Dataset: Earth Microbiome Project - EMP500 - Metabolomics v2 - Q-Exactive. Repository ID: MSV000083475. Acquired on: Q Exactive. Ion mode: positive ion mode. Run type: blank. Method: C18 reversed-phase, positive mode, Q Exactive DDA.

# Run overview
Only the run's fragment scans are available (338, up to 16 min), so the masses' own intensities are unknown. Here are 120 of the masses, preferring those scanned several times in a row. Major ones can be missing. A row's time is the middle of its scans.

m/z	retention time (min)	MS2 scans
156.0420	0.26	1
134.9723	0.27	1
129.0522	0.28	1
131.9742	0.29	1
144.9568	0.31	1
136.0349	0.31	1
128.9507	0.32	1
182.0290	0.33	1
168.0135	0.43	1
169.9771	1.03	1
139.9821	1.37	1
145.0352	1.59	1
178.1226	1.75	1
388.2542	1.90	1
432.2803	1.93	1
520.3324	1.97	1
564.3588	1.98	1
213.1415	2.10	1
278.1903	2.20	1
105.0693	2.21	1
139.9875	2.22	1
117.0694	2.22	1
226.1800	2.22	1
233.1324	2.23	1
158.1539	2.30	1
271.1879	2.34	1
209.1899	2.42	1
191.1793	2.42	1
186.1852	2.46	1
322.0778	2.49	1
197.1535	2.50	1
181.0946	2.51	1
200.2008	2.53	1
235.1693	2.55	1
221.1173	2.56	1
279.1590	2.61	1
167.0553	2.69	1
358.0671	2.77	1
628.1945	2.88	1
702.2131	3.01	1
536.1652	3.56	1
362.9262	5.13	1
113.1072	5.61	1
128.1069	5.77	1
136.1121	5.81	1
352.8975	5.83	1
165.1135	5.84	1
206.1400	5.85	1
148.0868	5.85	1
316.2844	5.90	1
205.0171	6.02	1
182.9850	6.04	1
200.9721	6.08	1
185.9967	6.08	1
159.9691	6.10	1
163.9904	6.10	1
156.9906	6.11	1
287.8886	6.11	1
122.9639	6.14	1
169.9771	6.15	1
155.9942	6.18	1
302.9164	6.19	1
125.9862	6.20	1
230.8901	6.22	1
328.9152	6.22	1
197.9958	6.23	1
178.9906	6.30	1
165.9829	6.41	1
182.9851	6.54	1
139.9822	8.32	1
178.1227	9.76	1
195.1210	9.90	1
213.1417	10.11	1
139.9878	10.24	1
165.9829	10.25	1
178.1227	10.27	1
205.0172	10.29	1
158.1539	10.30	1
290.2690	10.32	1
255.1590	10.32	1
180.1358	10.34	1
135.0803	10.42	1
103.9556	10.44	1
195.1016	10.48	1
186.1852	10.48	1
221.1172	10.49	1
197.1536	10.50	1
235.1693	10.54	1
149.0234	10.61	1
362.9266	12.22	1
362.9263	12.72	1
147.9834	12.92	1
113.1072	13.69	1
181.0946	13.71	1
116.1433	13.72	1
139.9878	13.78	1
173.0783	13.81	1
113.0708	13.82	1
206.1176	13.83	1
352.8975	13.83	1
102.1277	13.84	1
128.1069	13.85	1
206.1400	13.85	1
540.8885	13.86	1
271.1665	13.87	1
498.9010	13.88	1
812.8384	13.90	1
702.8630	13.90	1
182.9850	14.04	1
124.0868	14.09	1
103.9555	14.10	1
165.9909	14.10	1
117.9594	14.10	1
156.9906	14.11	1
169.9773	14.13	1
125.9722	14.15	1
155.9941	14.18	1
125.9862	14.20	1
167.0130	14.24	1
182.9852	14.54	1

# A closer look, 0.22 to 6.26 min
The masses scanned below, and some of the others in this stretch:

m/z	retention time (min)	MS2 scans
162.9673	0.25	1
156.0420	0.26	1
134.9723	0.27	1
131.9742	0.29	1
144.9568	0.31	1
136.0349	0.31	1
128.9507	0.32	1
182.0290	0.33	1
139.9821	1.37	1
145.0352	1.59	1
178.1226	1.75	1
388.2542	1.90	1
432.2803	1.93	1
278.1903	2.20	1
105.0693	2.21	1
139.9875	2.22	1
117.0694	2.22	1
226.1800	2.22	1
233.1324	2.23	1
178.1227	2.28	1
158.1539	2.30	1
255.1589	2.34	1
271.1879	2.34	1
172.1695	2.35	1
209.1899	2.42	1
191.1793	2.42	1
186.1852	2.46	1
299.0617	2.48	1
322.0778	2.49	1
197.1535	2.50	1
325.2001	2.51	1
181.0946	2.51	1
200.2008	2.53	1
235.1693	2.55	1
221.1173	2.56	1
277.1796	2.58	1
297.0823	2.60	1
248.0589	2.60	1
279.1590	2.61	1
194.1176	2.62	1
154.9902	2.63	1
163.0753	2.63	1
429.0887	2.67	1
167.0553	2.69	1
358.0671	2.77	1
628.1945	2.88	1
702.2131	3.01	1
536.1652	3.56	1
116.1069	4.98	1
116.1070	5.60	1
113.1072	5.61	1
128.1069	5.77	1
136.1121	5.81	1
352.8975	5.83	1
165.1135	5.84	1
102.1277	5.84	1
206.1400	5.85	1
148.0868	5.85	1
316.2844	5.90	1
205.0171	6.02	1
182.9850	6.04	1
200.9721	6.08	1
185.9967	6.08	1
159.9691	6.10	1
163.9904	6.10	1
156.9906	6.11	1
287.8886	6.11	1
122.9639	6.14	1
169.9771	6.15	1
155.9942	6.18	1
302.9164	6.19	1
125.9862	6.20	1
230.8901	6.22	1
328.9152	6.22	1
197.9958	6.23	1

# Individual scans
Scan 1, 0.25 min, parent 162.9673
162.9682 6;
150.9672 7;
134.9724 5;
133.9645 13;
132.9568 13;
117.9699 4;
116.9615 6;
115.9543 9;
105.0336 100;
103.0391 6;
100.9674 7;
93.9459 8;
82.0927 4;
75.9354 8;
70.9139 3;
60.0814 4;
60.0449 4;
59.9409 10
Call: Likely inorganic or metal-containing ion. Confidence 0.80.

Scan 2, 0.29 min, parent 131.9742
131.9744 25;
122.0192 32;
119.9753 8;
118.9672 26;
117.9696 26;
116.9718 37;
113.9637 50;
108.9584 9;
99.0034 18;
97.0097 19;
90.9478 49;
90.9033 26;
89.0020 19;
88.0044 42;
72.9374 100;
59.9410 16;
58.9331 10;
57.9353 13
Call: Probably not a sample metabolite as such: iron adduct ion, FeC2H6NO2+. Confidence 0.97.

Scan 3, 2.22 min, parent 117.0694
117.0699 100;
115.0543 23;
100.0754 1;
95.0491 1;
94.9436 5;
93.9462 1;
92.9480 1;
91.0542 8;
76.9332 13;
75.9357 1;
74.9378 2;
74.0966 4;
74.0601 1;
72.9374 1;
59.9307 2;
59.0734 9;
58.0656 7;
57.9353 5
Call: Ion formula C9H9+; adduct and structure open. A better scan would help confirm this.

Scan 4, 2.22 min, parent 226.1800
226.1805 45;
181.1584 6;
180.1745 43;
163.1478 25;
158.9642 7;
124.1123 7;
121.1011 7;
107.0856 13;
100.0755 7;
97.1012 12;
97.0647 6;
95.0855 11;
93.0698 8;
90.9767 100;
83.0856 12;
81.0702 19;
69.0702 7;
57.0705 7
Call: Best ion formula, uncertain: C13H24NO2+. Confidence 0.88.
Peaks:
- m/z 57.0705 C4H9+
- m/z 69.0702 C5H9+
- m/z 81.0702 C6H9+
- m/z 83.0856 C6H11+
- m/z 93.0698 C7H9+
- m/z 95.0855 C7H11+
- m/z 97.0647 C6H9O+
- m/z 97.1012 C7H13+
- m/z 100.0755 C5H10NO+
- m/z 107.0856 C8H11+
- m/z 121.1011 C9H13+
- m/z 124.1123 C8H14N+
- m/z 163.1478 C12H19+ loss of CH5NO2
- m/z 180.1745 C12H22N+ loss of CH2O2
- m/z 181.1584 C12H21O+ loss of CH3NO
- m/z 226.1805 C13H24NO2+ precursor

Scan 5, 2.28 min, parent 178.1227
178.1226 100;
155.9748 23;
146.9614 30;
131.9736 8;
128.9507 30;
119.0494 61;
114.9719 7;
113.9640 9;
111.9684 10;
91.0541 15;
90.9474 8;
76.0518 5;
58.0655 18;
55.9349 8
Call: Ion formula C11H16NO+; adduct and structure open.

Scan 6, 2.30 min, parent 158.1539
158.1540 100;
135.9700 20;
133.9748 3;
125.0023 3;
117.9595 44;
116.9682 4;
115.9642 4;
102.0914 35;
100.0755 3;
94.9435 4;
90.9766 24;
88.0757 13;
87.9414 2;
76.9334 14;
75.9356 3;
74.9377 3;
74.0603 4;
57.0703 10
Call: C9H20NO+; most likely C9H19NO as [M+H]+. No structure assigned.

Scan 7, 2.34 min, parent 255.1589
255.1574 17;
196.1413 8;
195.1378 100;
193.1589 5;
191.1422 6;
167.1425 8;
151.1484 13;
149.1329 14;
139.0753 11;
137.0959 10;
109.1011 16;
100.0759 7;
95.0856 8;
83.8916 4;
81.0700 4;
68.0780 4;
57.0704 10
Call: C14H23O4+; most likely C14H22O4 as [M+H]+. No structure assigned. Confidence 0.89.
Peaks:
- m/z 57.0704 C4H9+
- m/z 81.0700 C6H9+
- m/z 95.0856 C7H11+
- m/z 109.1011 C8H13+
- m/z 137.0959 C9H13O+
- m/z 139.0753 C8H11O2+
- m/z 149.1329 C11H17+
- m/z 151.1484 C11H19+
- m/z 167.1425 C11H19O+ loss of C3H4O3
- m/z 191.1422 C13H19O+ loss of CH2O2 + H2O
- m/z 193.1589 C13H21O+ loss of CH2O3
- m/z 195.1378 C12H19O2+ loss of C2H4O2
- m/z 255.1574 C14H23O4+ precursor

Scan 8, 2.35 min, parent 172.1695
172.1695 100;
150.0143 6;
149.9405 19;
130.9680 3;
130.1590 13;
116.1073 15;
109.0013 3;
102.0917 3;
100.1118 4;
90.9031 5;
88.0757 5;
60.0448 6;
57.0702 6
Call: Ion formula C10H22NO+; adduct and structure open. Confidence 1.00. Likely class: Carboxylic acids and derivatives.
Peaks:
- m/z 57.0702 C4H9+
- m/z 60.0448 C2H6NO+
- m/z 88.0757 C4H10NO+ loss of C6H12
- m/z 100.1118 C6H14N+ loss of C4H8O
- m/z 102.0917 C5H12NO+ loss of C5H10
- m/z 116.1073 C6H14NO+ loss of C4H8
- m/z 130.1590 C8H20N+ loss of C2H2O
- m/z 172.1695 C10H22NO+ precursor

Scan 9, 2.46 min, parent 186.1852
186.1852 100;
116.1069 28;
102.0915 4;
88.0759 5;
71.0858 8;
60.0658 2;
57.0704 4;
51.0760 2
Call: C11H24NO+; most likely C11H23NO as [M+H]+. No structure assigned. A better scan would help confirm this. Confidence 0.92.
Chance of each structure for C11H23NO [M+H]+:
- N-[(2S)-2-methylbutyl]hexanamide, CCCCCC(=O)NCC(C)CC, p=25%
- N-pentylhexanamide, CCCCCNC(=O)CCCCC, p=3%
- other, p=72%
Peaks:
- m/z 57.0704 C4H9+
- m/z 71.0858 C5H11+
- m/z 88.0759 C4H10NO+ loss of C7H14
- m/z 102.0915 C5H12NO+ loss of C6H12
- m/z 116.1069 C6H14NO+ loss of C5H10
- m/z 186.1852 C11H24NO+ precursor

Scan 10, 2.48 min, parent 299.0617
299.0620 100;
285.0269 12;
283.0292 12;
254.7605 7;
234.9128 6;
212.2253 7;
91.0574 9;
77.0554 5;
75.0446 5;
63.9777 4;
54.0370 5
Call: Likely metal adduct ion. A better scan would help confirm this. Confidence 0.73.

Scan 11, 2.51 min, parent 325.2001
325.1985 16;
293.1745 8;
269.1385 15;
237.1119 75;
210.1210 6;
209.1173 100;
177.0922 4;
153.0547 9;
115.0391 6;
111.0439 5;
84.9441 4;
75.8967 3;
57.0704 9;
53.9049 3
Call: C18H29O5+; most likely C18H28O5 as [M+H]+. No structure assigned. Confidence 0.82.
Peaks:
- m/z 57.0704 C4H9+
- m/z 111.0439 C6H7O2+
- m/z 115.0391 C5H7O3+
- m/z 153.0547 C8H9O3+
- m/z 209.1173 C12H17O3+
- m/z 237.1119 C13H17O4+ loss of C5H12O
- m/z 269.1385 C14H21O5+ loss of C4H8
- m/z 293.1745 C17H25O4+ loss of CH4O
- m/z 325.1985 C18H29O5+ precursor

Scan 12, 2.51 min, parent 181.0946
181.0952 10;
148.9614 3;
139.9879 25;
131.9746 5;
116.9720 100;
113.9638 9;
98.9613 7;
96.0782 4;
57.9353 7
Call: Best ion formula, uncertain: C7H14N2NaO2+. Much of the strong signal is not assigned to this ion.

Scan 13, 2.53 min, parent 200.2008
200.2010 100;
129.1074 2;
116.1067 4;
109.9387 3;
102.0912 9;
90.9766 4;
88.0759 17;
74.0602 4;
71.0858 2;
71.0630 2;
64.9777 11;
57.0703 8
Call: Tentatively Dodecanamide, CCCCCCCCCCCC(N)=O or a related isomer (C12H25NO, [M+H]+). Confidence 0.65.
Peaks:
- m/z 57.0703 C4H9+
- m/z 71.0858 C5H11+
- m/z 74.0602 C3H8NO+
- m/z 88.0759 C4H10NO+
- m/z 102.0912 C5H12NO+ loss of C7H14
- m/z 116.1067 C6H14NO+ loss of C6H12
- m/z 200.2010 C12H26NO+ precursor

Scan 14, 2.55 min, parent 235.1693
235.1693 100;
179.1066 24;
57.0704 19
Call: Tentatively 3,5-Ditert-butyl-4-hydroxybenzaldehyde, CC(C)(C)c1cc(C=O)cc(C(C)(C)C)c1O (C15H22O2, [M+H]+). Confidence 0.58.
Chance of each structure for C15H22O2 [M+H]+:
- 3,5-Ditert-butyl-4-hydroxybenzaldehyde, CC(C)(C)c1cc(C=O)cc(C(C)(C)C)c1O, p=58%
- 3,5-Di-tert-butylsalicylaldehyde, CC(C)(C)c1cc(C=O)c(O)c(C(C)(C)C)c1, p=6%
- other, p=36%
Peaks:
- m/z 57.0704 C4H9+
- m/z 179.1066 C11H15O2+ loss of C4H8
- m/z 235.1693 C15H23O2+ precursor

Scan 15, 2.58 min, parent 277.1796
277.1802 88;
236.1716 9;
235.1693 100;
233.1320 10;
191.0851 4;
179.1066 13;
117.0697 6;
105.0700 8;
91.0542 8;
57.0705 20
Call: C17H25O3+; most likely C17H24O3 as [M+H]+. No structure assigned. Confidence 0.89.
Chance of each structure for C17H24O3 [M+H]+:
- (2,6-ditert-butyl-4-formylphenyl) acetate, CC(=O)Oc1c(C(C)(C)C)cc(C=O)cc1C(C)(C)C, p=30%
- (6-tert-butyl-2,2,4-trimethyl-3H-1-benzofuran-5-yl) acetate, CC(=O)Oc1c(C(C)(C)C)cc2c(c1C)CC(C)(C)O2, p=4%
- (2,4-ditert-butyl-6-formylphenyl) acetate, CC(=O)Oc1c(C=O)cc(C(C)(C)C)cc1C(C)(C)C, p=4%
- CC(=O)OC=C1C=C(C(C)(C)C)C(=O)C(C(C)(C)C)=C1, p=3%
- other, p=59%
Peaks:
- m/z 57.0705 C4H9+
- m/z 91.0542 C7H7+
- m/z 105.0700 C8H9+
- m/z 117.0697 C9H9+
- m/z 179.1066 C11H15O2+ loss of C6H10O
- m/z 235.1693 C15H23O2+ loss of C2H2O
- m/z 277.1802 C17H25O3+ precursor

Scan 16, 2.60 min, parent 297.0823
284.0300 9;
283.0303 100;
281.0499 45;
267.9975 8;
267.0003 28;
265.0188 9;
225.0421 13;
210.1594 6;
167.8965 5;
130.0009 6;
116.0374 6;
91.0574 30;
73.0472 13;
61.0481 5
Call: Probably not a sample metabolite as such: iron adduct ion, FeC10H25O4S+. Confidence 0.68.

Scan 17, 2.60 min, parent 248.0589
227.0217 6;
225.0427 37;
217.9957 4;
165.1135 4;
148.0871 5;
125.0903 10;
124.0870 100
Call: Likely siloxane background ion. A better scan would help confirm this. Confidence 0.93.

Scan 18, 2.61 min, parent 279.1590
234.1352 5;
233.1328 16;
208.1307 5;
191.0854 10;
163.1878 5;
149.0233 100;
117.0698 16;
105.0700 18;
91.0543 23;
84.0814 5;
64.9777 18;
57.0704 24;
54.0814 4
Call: C16H23O4+; most likely C16H22O4 as [M+H]+. No structure assigned. Confidence 0.80. Likely class: Benzene and substituted derivatives.
Chance of each structure for C16H22O4 [M+H]+:
- Diisobutyl phthalate, CC(C)COC(=O)c1ccccc1C(=O)OCC(C)C, p=13%
- Dibutyl phthalate, CCCCOC(=O)c1ccccc1C(=O)OCCCC, p=7%
- MEHP, CCCCC(CC)COC(=O)c1ccccc1C(=O)O, p=4%
- other, p=76%
Peaks:
- m/z 57.0704 C4H9+
- m/z 91.0543 C7H7+
- m/z 105.0700 C8H9+
- m/z 117.0698 C9H9+
- m/z 149.0233 C8H5O3+
- m/z 191.0854 C15H11+

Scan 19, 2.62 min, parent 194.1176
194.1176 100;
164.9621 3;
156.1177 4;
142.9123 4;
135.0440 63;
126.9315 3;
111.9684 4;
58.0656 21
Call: Tentatively (4-carboxyphenyl)methyl-trimethylazanium, C[N+](C)(C)Cc1ccc(C(=O)O)cc1 or a related isomer (C11H16NO2, [M]+). Confidence 0.52.
Chance of each structure for C11H16NO2 [M]+:
- (4-carboxyphenyl)methyl-trimethylazanium, C[N+](C)(C)Cc1ccc(C(=O)O)cc1, p=34%
- (3-carboxyphenyl)methyl-trimethylazanium, C[N+](C)(C)Cc1cccc(C(=O)O)c1, p=6%
- other, p=60%
Peaks:
- m/z 58.0656 C3H8N+
- m/z 135.0440 C8H7O2+ loss of C3H9N
- m/z 194.1176 C11H16NO2+ precursor

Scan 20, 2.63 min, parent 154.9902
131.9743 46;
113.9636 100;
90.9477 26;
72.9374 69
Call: Likely inorganic or metal-containing ion. Confidence 0.80.

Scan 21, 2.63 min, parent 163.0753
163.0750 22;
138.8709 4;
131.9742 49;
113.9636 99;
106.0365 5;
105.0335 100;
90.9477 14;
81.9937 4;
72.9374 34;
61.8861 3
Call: Ion formula C10H11O2+; adduct and structure open. Much of the strong signal is not assigned to this ion.

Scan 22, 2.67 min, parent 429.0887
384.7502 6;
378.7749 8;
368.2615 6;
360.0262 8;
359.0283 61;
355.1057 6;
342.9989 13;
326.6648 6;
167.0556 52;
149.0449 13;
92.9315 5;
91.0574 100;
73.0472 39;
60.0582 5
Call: Likely siloxane background ion. Confidence 0.95.

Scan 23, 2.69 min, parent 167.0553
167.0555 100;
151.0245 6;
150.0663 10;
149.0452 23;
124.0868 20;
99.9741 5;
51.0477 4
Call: Likely siloxane background ion. Confidence 0.95.

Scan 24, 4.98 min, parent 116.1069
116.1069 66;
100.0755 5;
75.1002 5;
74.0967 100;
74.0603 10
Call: Ion formula C6H14NO+; adduct and structure open. Confidence 1.00.
Peaks:
- m/z 74.0603 C3H8NO+ loss of C3H6
- m/z 74.0967 C4H12N+ loss of C2H2O
- m/z 100.0755 C5H10NO+ loss of CH4
- m/z 116.1069 C6H14NO+ precursor

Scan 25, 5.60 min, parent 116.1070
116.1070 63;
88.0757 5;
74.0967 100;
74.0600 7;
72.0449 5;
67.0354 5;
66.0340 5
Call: Ion formula C6H14NO+; adduct and structure open. Confidence 1.00. Likely class: Carboxylic acids and derivatives.
Peaks:
- m/z 72.0449 C3H6NO+ loss of C3H8
- m/z 74.0600 C3H8NO+ loss of C3H6
- m/z 74.0967 C4H12N+ loss of C2H2O
- m/z 88.0757 C4H10NO+ loss of C2H4
- m/z 116.1070 C6H14NO+ precursor

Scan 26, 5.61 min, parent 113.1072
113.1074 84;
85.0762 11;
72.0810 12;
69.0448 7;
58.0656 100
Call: C6H13N2+; most likely C6H12N2 as [M+H]+. No structure assigned. Confidence 0.80. Likely class: Organonitrogen compounds.
Chance of each structure for C6H13N2 [M]+:
- cyanomethyl-ethyl-dimethylazanium, CC[N+](C)(C)CC#N, p=15%
- other, p=85%
Peaks:
- m/z 58.0656 C3H8N+ loss of C3H5N
- m/z 69.0448 C3H5N2+ loss of C3H8
- m/z 72.0810 C4H10N+ loss of C2H3N
- m/z 85.0762 C4H9N2+ loss of C2H4
- m/z 113.1074 C6H13N2+ precursor

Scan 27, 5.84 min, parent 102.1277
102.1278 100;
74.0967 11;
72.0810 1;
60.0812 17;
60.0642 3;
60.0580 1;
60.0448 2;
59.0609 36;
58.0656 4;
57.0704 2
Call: C6H16N+; most likely C6H15N as [M+H]+. No structure assigned.

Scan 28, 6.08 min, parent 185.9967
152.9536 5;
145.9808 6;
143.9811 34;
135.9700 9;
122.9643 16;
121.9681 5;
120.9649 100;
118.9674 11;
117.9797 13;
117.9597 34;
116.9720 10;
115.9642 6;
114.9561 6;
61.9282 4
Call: Likely inorganic or metal-containing ion. Confidence 0.80.

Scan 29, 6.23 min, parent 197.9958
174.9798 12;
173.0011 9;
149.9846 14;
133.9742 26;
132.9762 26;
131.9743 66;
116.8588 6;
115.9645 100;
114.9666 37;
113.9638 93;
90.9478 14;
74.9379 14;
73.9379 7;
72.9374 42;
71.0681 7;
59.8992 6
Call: Likely inorganic or metal-containing ion. Confidence 0.80.

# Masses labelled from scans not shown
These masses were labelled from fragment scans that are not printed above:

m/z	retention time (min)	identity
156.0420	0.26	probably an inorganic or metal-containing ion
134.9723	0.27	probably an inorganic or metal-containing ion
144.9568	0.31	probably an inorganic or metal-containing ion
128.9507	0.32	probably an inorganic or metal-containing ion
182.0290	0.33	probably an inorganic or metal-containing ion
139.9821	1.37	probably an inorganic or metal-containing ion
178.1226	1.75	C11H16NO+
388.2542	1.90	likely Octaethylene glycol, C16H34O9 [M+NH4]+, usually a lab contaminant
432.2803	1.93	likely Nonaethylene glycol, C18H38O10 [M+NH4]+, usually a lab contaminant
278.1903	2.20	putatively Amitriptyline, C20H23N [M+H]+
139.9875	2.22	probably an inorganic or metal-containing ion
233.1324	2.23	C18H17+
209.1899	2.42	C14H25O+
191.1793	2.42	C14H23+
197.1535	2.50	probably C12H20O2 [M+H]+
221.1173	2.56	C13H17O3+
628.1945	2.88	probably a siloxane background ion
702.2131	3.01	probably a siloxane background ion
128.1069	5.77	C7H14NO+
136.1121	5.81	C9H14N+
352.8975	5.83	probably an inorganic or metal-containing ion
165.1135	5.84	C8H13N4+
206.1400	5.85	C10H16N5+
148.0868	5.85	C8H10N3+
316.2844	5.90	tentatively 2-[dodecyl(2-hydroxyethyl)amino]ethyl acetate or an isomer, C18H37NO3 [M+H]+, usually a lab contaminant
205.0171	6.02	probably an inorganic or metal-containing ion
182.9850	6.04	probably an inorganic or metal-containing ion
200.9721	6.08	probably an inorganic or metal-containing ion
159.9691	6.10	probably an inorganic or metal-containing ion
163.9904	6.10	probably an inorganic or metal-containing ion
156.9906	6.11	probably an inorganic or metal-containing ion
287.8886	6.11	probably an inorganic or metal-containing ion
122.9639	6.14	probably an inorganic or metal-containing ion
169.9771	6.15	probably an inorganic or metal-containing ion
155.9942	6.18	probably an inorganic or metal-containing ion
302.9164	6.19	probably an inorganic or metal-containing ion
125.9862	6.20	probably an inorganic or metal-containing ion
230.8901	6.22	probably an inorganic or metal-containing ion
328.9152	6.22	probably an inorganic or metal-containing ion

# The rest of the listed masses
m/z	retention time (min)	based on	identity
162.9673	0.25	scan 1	probably an inorganic or metal-containing ion
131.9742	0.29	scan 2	probably an iron adduct ion
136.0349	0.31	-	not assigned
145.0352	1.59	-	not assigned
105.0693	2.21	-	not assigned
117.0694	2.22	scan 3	probably C9H9+
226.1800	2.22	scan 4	tentatively C13H24NO2+
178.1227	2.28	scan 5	probably C11H16NO+
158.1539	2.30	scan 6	probably C9H19NO [M+H]+
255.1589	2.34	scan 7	probably C14H22O4 [M+H]+
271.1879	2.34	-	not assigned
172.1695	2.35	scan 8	C10H22NO+
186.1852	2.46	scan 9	probably C11H23NO [M+H]+
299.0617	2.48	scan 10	probably a metal adduct ion
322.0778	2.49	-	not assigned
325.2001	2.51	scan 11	probably C18H28O5 [M+H]+
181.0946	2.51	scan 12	tentatively C7H14N2NaO2+ (the spectrum may be mixed)
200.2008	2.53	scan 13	tentatively Dodecanamide or an isomer, C12H25NO [M+H]+, usually a lab contaminant
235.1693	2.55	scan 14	tentatively 3,5-Ditert-butyl-4-hydroxybenzaldehyde, C15H22O2 [M+H]+, usually a lab contaminant
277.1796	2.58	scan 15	probably C17H24O3 [M+H]+
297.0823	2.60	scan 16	probably an iron adduct ion
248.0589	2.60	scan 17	probably a siloxane background ion
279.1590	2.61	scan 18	probably C16H22O4 [M+H]+
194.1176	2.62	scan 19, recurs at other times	tentatively (4-carboxyphenyl)methyl-trimethylazanium or an isomer, C11H16NO2 [M]+, usually a lab contaminant (perhaps background, or a peak's tail)
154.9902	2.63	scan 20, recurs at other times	probably an inorganic or metal-containing ion (perhaps background, or a peak's tail)
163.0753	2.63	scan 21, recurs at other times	probably C10H11O2+ (the spectrum may be mixed) (perhaps background, or a peak's tail)
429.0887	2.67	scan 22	probably a siloxane background ion
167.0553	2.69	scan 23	probably a siloxane background ion
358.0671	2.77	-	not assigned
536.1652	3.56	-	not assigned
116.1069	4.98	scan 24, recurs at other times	C6H14NO+ (perhaps background, or a peak's tail)
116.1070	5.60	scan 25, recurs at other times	C6H14NO+ (perhaps background, or a peak's tail)
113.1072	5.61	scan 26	probably C6H12N2 [M+H]+
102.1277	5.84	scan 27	probably C6H15N [M+H]+
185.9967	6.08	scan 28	probably an inorganic or metal-containing ion
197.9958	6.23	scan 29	probably an inorganic or metal-containing ion